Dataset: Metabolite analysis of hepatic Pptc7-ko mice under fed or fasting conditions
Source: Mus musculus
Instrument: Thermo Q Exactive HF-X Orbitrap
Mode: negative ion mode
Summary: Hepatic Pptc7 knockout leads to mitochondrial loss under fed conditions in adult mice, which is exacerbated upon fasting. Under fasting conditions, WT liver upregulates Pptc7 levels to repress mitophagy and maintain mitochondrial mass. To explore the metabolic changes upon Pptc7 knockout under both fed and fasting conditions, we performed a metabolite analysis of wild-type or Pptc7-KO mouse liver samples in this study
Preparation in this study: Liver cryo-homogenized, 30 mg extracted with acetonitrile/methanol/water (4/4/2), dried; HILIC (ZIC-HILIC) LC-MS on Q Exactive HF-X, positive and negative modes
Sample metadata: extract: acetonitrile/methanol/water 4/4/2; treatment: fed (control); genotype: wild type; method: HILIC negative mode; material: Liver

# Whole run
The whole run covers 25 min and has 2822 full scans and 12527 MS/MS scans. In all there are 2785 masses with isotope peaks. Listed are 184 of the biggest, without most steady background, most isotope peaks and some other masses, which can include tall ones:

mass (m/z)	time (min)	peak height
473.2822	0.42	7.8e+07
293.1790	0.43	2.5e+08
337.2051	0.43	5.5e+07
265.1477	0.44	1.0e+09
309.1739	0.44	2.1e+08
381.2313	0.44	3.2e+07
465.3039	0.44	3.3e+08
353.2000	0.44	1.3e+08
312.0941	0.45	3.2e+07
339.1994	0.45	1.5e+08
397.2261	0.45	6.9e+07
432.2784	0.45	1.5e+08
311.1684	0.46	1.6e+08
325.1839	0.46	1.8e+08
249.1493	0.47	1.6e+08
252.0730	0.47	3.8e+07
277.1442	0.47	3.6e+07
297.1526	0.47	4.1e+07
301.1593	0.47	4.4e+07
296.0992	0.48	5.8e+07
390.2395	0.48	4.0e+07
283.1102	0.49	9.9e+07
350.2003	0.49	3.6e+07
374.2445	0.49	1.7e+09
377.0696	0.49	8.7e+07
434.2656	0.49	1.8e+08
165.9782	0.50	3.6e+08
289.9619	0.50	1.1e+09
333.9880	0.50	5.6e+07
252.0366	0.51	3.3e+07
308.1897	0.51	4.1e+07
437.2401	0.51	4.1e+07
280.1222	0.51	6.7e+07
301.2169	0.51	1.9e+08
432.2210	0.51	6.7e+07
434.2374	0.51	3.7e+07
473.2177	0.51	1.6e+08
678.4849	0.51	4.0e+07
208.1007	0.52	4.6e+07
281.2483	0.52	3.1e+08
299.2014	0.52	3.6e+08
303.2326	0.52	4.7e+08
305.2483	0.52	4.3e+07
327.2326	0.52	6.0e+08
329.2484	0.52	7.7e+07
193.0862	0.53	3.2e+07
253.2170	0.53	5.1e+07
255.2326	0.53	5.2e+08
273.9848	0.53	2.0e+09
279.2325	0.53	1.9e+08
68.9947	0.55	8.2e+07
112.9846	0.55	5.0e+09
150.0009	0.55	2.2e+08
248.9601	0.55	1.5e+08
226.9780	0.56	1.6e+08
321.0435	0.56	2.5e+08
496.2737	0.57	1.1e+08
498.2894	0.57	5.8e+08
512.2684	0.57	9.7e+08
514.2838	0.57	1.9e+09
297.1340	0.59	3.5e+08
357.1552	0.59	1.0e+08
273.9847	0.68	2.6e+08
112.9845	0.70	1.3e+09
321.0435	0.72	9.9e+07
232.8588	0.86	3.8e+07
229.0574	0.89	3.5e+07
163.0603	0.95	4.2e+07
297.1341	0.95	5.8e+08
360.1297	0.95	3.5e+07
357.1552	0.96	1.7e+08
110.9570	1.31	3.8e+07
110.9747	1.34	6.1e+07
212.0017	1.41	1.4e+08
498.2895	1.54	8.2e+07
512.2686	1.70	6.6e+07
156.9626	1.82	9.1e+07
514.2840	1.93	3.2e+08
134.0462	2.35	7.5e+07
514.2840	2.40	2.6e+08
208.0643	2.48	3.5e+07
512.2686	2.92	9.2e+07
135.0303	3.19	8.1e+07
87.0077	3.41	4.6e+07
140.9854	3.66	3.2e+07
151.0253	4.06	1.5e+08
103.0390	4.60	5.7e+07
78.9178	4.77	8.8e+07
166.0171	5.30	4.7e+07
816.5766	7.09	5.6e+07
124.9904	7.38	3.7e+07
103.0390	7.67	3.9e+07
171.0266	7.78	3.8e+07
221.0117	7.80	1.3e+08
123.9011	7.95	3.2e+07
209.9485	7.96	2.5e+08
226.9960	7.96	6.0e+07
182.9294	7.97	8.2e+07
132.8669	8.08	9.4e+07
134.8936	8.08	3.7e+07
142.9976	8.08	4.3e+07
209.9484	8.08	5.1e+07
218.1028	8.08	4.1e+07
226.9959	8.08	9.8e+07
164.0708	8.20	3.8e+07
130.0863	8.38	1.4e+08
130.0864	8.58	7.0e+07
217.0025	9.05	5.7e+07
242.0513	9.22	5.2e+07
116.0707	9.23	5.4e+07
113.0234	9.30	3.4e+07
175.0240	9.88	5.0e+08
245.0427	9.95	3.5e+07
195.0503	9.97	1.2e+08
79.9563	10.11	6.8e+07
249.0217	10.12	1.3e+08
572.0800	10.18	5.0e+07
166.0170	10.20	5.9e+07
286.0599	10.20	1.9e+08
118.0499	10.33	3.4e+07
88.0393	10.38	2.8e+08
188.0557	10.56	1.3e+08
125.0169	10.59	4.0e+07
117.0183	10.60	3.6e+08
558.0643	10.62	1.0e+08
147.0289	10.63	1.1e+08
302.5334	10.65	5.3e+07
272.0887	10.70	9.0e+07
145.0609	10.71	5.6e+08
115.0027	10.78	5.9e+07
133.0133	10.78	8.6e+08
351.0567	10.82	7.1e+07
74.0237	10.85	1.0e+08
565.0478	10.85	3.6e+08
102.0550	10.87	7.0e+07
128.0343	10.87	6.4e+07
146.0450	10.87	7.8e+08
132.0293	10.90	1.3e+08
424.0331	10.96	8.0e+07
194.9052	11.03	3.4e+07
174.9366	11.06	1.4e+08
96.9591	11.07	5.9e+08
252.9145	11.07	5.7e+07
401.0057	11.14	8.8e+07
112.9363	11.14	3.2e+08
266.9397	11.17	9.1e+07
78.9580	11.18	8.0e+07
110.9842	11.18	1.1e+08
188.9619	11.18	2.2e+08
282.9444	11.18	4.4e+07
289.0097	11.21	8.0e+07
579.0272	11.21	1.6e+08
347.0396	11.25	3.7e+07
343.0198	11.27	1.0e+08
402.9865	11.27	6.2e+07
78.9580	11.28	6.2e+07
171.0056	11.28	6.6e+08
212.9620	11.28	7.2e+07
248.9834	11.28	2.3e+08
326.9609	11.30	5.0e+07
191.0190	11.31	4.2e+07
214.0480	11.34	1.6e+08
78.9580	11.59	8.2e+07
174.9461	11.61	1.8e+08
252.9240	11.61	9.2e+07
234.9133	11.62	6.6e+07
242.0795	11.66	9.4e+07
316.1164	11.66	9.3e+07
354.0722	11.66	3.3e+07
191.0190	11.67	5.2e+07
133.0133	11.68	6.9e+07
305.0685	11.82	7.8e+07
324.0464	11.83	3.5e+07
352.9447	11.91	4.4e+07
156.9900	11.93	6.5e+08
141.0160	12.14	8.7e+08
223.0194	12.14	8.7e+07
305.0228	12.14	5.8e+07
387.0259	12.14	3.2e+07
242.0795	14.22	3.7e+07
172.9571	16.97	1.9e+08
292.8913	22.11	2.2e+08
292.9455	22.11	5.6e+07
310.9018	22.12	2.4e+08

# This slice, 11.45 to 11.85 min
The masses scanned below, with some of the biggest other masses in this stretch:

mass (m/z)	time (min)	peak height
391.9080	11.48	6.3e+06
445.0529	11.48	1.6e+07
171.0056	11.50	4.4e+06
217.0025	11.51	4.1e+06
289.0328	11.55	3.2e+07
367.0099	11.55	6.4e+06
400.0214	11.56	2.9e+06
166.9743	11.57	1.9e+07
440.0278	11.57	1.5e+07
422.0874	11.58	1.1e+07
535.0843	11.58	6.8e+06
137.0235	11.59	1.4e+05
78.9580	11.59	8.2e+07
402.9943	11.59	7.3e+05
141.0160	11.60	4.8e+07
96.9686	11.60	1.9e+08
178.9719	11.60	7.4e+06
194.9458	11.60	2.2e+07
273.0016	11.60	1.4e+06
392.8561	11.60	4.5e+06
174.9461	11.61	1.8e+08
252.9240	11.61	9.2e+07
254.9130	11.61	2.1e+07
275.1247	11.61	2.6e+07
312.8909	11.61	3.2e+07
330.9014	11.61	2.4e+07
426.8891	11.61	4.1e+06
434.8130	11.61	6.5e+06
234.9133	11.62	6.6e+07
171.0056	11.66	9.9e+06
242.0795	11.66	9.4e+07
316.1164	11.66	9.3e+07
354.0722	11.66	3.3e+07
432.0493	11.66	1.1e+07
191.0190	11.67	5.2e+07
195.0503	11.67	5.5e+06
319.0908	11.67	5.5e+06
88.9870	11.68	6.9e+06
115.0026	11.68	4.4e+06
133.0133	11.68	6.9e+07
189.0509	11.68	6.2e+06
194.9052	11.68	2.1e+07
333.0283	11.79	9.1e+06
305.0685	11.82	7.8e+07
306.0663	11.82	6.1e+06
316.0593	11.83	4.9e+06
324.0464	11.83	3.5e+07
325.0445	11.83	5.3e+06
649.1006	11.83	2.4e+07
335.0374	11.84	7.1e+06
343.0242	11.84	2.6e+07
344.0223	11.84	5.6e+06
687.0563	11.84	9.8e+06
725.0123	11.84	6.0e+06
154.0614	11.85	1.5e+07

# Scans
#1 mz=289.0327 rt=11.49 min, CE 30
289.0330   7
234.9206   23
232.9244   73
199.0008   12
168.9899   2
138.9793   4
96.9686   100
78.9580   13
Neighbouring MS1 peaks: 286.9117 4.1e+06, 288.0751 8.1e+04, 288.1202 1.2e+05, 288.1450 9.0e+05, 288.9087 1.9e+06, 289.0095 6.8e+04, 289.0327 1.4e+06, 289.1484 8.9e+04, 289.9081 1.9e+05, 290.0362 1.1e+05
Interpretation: Ion formula C7H14O10P-; adduct and structure open. Class: Organooxygen compounds.
Peak assignments:
289.0330 precursor
199.0008 C4H8O7P- (loss of C3H6O3)
138.9793 C2H4O5P- (loss of C5H10O5)
96.9686 H2O4P- (loss of C7H12O6)
78.9580 O3P-

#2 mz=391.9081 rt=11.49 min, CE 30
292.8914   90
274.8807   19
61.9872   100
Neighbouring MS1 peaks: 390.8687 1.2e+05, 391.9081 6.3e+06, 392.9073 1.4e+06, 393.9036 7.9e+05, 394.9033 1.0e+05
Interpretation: Likely inorganic or metal-containing ion.

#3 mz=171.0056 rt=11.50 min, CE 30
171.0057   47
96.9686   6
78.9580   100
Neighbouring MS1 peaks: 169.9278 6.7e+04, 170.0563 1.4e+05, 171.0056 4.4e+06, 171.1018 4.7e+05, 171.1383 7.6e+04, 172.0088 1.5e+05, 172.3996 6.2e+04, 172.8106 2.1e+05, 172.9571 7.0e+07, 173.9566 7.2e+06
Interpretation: C3H8O6P-; most likely C3H9O6P as [M-H]-. No structure assigned.
Candidates for C3H9O6P [M-H]-, with the chance of each:
Glycerol 3-phosphate, O=P(O)(O)OCC(O)CO, p=0.24
Glycerol 2-phosphate, O=P(O)(O)OC(CO)CO, p=0.11
1,1-dihydroxypropan-2-yl dihydrogen phosphate, CC(OP(=O)(O)O)C(O)O, p=0.08
1,2-dihydroxypropyl dihydrogen phosphate, CC(O)C(O)OP(=O)(O)O, p=0.04
2-hydroperoxypropyl dihydrogen phosphate, CC(COP(=O)(O)O)OO, p=0.04
something else, p=0.49
Peak assignments:
171.0057 precursor
96.9686 H2O4P- (loss of C3H6O2)
78.9580 O3P- (loss of C3H8O3)

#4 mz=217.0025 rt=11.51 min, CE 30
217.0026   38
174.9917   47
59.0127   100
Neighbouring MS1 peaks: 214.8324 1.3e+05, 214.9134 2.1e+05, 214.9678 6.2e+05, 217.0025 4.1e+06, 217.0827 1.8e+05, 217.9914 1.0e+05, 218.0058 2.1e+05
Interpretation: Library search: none. Formula candidates: C4H11O6P2-, score 0.65; C5H5N4O4S-, score 0.17. If right, neutral C4H12O6P2, [M-H]-. Assuming C4H11O6P2-: fragments: 174.9917 C2H9O5P2-, 59.0127 C2H3O2-. Precursor loses C2H2O to 174.9917.

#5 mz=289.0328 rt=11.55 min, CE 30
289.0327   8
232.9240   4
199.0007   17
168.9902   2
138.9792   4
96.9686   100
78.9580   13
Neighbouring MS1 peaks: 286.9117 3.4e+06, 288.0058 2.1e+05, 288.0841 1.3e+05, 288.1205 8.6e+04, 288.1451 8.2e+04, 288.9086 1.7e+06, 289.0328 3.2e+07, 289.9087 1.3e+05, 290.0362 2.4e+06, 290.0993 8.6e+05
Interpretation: Tentatively Sedoheptulose 7-phosphate, O=C(CO)C(O)C(O)C(O)C(O)COP(=O)(O)O (C7H15O10P, [M-H]-). Class: Organooxygen compounds.
Candidates for C7H15O10P [M-H]-, with the chance of each:
Sedoheptulose 7-phosphate, O=C(CO)C(O)C(O)C(O)C(O)COP(=O)(O)O, p=0.55
O=P(O)(O)OCC1OC(O)(CO)C(O)C(O)C1O, p=0.05
something else, p=0.40
Peak assignments:
289.0327 precursor
199.0007 C4H8O7P- (loss of C3H6O3)
138.9792 C2H4O5P- (loss of C5H10O5)
96.9686 H2O4P- (loss of C7H12O6)
78.9580 O3P-

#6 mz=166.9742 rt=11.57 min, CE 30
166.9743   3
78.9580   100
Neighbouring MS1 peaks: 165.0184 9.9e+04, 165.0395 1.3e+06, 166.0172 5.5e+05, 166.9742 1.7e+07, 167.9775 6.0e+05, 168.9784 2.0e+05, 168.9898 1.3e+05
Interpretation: Tentative composition C3H4O6P-. Another ion of the same compound would help confirm this.
Peak assignments:
166.9743 precursor
78.9580 O3P- (loss of C3H4O3)

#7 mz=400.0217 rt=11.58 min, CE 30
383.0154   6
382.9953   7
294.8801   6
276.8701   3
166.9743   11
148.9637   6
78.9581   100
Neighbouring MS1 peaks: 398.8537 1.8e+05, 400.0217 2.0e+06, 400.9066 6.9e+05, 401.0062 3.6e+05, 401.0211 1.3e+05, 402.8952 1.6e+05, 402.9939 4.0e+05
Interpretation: Likely inorganic or metal-containing ion.

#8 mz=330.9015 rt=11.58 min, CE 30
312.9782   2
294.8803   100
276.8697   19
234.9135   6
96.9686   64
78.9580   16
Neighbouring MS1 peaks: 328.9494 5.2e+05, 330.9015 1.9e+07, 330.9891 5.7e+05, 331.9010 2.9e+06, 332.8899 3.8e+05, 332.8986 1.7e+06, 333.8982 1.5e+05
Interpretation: Likely inorganic or metal-containing ion.

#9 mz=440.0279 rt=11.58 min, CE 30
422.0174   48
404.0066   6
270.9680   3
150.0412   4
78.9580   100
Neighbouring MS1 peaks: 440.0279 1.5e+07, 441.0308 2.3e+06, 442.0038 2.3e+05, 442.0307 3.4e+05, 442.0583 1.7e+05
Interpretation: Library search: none. No confident formula.

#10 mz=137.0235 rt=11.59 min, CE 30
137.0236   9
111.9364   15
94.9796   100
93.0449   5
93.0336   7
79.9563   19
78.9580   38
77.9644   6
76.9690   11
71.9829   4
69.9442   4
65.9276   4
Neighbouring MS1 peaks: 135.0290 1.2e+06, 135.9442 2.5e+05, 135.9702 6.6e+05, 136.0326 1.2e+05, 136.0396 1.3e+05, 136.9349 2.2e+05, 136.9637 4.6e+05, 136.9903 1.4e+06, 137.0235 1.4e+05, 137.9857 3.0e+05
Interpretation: Likely inorganic or metal-containing ion. The spectrum may be mixed.

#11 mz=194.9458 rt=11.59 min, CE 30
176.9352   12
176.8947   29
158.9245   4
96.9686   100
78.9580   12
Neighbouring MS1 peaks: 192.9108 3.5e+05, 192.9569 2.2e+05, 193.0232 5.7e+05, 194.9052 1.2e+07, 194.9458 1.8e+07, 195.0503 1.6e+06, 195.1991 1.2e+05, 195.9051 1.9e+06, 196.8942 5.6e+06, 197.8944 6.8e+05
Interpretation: Likely inorganic or metal-containing ion.

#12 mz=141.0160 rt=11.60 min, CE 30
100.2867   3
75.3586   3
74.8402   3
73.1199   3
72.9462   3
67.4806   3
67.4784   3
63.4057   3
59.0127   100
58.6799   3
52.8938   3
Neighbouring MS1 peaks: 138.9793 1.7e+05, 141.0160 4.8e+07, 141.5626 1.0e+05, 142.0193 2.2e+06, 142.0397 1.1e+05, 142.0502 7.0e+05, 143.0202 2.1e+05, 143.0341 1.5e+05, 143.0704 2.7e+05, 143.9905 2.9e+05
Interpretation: Ion formula CH5N2O6-; adduct and structure open. May be an in-source fragment. Much of the strong signal is not assigned to this ion.

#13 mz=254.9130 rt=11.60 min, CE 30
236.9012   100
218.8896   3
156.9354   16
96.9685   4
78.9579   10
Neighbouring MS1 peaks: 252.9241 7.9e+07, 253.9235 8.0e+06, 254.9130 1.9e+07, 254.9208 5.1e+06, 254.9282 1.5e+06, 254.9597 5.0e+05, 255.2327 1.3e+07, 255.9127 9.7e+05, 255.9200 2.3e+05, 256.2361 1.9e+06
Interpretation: Likely inorganic or metal-containing ion. The spectrum may be mixed.

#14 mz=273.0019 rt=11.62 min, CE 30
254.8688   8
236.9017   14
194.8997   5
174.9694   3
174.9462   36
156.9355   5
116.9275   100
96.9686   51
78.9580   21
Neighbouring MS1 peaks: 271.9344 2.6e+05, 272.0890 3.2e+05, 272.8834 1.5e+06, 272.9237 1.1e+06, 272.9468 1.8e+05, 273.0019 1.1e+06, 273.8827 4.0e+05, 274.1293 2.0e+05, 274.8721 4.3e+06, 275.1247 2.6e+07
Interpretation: C6H10O10P-; most likely C6H11O10P as [M-H]-. No structure assigned. Much of the strong signal is not assigned to this ion. The spectrum may be mixed.

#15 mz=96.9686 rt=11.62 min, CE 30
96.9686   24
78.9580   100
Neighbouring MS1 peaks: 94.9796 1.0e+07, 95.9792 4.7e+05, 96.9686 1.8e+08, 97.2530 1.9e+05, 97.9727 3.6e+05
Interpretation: Ion formula H2O4P-; adduct and structure open. May be an in-source fragment.
Peak assignments:
96.9686 precursor
78.9580 O3P- (loss of H2O)

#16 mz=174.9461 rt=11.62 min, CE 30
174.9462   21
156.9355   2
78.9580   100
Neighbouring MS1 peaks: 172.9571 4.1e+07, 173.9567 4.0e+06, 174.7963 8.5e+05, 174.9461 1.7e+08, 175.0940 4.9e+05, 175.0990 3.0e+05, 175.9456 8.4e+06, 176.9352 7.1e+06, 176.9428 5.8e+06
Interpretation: Likely inorganic or metal-containing ion.

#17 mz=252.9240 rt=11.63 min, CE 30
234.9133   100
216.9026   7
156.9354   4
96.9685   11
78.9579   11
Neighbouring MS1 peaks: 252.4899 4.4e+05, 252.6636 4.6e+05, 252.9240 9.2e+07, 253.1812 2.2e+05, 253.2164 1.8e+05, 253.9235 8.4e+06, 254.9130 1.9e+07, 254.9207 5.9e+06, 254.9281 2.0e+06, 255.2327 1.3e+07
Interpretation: Likely inorganic or metal-containing ion.

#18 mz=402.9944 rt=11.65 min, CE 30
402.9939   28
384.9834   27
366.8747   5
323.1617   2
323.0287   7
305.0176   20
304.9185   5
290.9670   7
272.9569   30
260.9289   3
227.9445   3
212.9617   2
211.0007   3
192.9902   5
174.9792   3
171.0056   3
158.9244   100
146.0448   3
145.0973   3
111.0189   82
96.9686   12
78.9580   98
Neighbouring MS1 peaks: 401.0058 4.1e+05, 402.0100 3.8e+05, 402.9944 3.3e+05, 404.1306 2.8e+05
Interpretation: C9H14N2O12P2, seen as [M-H]-. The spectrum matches Uridine 5'-diphosphate, O=c1ccn(C2OC(COP(=O)(O)OP(=O)(O)O)C(O)C2O)c(=O)[nH]1 (MSI level 2). (Nucleosides, nucleotides, and analogues / Pyrimidine nucleotides).
Peak assignments:
402.9939 precursor
384.9834 C9H11N2O11P2- (loss of H2O)
323.0287 C9H12N2O9P- (loss of HPO3)
305.0176 C9H10N2O8P- (loss of H3PO4)
290.9670 C5H9O10P2- (loss of C4H4N2O2)
192.9902 C5H6O6P-
174.9792 C5H4O5P-
111.0189 C4H3N2O2-
96.9686 H2O4P- dihydrogen phosphate
78.9580 O3P- metaphosphate

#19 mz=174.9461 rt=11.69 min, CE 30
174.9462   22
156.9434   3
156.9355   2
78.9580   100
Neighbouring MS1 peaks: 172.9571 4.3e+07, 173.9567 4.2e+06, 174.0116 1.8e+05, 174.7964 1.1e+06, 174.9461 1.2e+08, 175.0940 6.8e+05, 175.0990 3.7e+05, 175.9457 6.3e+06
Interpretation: Likely inorganic or metal-containing ion.

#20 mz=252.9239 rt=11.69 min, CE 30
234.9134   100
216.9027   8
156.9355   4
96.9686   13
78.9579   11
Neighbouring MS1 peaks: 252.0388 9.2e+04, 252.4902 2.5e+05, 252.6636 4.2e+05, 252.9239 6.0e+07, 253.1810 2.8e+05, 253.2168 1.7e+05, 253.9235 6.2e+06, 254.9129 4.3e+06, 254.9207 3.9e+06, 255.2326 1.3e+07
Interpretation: Likely inorganic or metal-containing ion.

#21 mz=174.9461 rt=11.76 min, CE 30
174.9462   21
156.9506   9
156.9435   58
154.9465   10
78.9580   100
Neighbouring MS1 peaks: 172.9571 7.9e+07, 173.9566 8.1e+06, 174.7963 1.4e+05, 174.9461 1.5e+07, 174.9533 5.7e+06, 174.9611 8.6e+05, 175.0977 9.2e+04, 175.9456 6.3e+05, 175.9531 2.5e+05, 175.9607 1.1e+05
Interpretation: Likely inorganic or metal-containing ion.

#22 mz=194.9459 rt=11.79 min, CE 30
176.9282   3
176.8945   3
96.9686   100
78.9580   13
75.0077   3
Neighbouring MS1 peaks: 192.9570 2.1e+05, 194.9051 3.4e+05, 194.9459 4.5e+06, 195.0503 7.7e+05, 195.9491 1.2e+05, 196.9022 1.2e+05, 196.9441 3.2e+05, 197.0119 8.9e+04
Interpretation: Likely inorganic or metal-containing ion. A better scan would help confirm this.

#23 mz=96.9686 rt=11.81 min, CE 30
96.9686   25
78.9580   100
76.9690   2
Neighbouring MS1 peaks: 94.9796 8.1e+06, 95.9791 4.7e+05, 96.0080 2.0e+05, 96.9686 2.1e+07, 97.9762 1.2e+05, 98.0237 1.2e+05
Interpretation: Likely inorganic or metal-containing ion.

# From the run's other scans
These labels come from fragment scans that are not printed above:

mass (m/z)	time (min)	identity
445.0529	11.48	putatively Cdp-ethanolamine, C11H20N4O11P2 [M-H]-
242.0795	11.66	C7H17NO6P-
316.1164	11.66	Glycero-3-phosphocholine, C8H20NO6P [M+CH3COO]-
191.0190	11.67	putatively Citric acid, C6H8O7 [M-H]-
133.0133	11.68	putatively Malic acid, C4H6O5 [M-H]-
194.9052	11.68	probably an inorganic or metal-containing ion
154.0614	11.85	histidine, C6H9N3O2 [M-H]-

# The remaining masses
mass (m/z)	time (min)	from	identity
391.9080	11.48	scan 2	probably an inorganic or metal-containing ion
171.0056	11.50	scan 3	probably C3H9O6P [M-H]-
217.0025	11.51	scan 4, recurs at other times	no label (perhaps background, or a peak's tail)
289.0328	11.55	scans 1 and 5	tentatively Sedoheptulose 7-phosphate, C7H15O10P [M-H]-
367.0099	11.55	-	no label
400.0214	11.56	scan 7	probably an inorganic or metal-containing ion
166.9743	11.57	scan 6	tentatively C3H4O6P-
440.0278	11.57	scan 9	no label
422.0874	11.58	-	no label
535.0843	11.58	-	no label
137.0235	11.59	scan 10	probably an inorganic or metal-containing ion
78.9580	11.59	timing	probably an in-source fragment of the molecule that gives 96.9686 (H2O4P-)
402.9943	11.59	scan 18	putatively Uridine 5'-diphosphate, C9H14N2O12P2 [M-H]-
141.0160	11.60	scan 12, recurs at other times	probably CH5N2O6- (the spectrum may be mixed) (perhaps background, or a peak's tail)
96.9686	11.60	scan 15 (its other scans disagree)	probably H2O4P-
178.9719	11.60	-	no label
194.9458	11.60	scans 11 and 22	probably an inorganic or metal-containing ion
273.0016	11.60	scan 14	probably C6H11O10P [M-H]- (the spectrum may be mixed)
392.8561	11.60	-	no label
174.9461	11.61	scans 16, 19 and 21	probably an inorganic or metal-containing ion
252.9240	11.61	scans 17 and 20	probably an inorganic or metal-containing ion
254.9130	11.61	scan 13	probably an inorganic or metal-containing ion
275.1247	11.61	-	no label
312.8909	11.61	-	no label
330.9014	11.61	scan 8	probably an inorganic or metal-containing ion
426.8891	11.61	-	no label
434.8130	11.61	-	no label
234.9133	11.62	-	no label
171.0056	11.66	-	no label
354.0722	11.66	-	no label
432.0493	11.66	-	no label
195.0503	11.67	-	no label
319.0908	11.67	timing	probably [M+NO3]- of the molecule that gives 316.1164 (Glycero-3-phosphocholine)
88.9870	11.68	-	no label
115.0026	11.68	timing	probably [M-H-H2O]- of the molecule that gives 133.0133 (putatively Malic acid)
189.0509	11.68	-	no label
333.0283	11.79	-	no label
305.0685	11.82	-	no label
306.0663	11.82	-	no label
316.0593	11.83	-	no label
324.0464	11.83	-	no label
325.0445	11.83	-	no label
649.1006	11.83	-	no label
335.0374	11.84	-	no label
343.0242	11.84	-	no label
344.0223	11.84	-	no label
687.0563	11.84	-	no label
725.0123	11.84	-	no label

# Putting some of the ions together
- At 11.66 min, 2 masses probably come from one molecule, Glycero-3-phosphocholine (C8H20NO6P): 316.1164 [M+CH3COO]- and 319.0908 [M+NO3]-.
- At 11.68 min, 2 masses probably come from one molecule, putatively Malic acid (C4H6O5): 133.0133 [M-H]- and 115.0026 [M-H-H2O]-.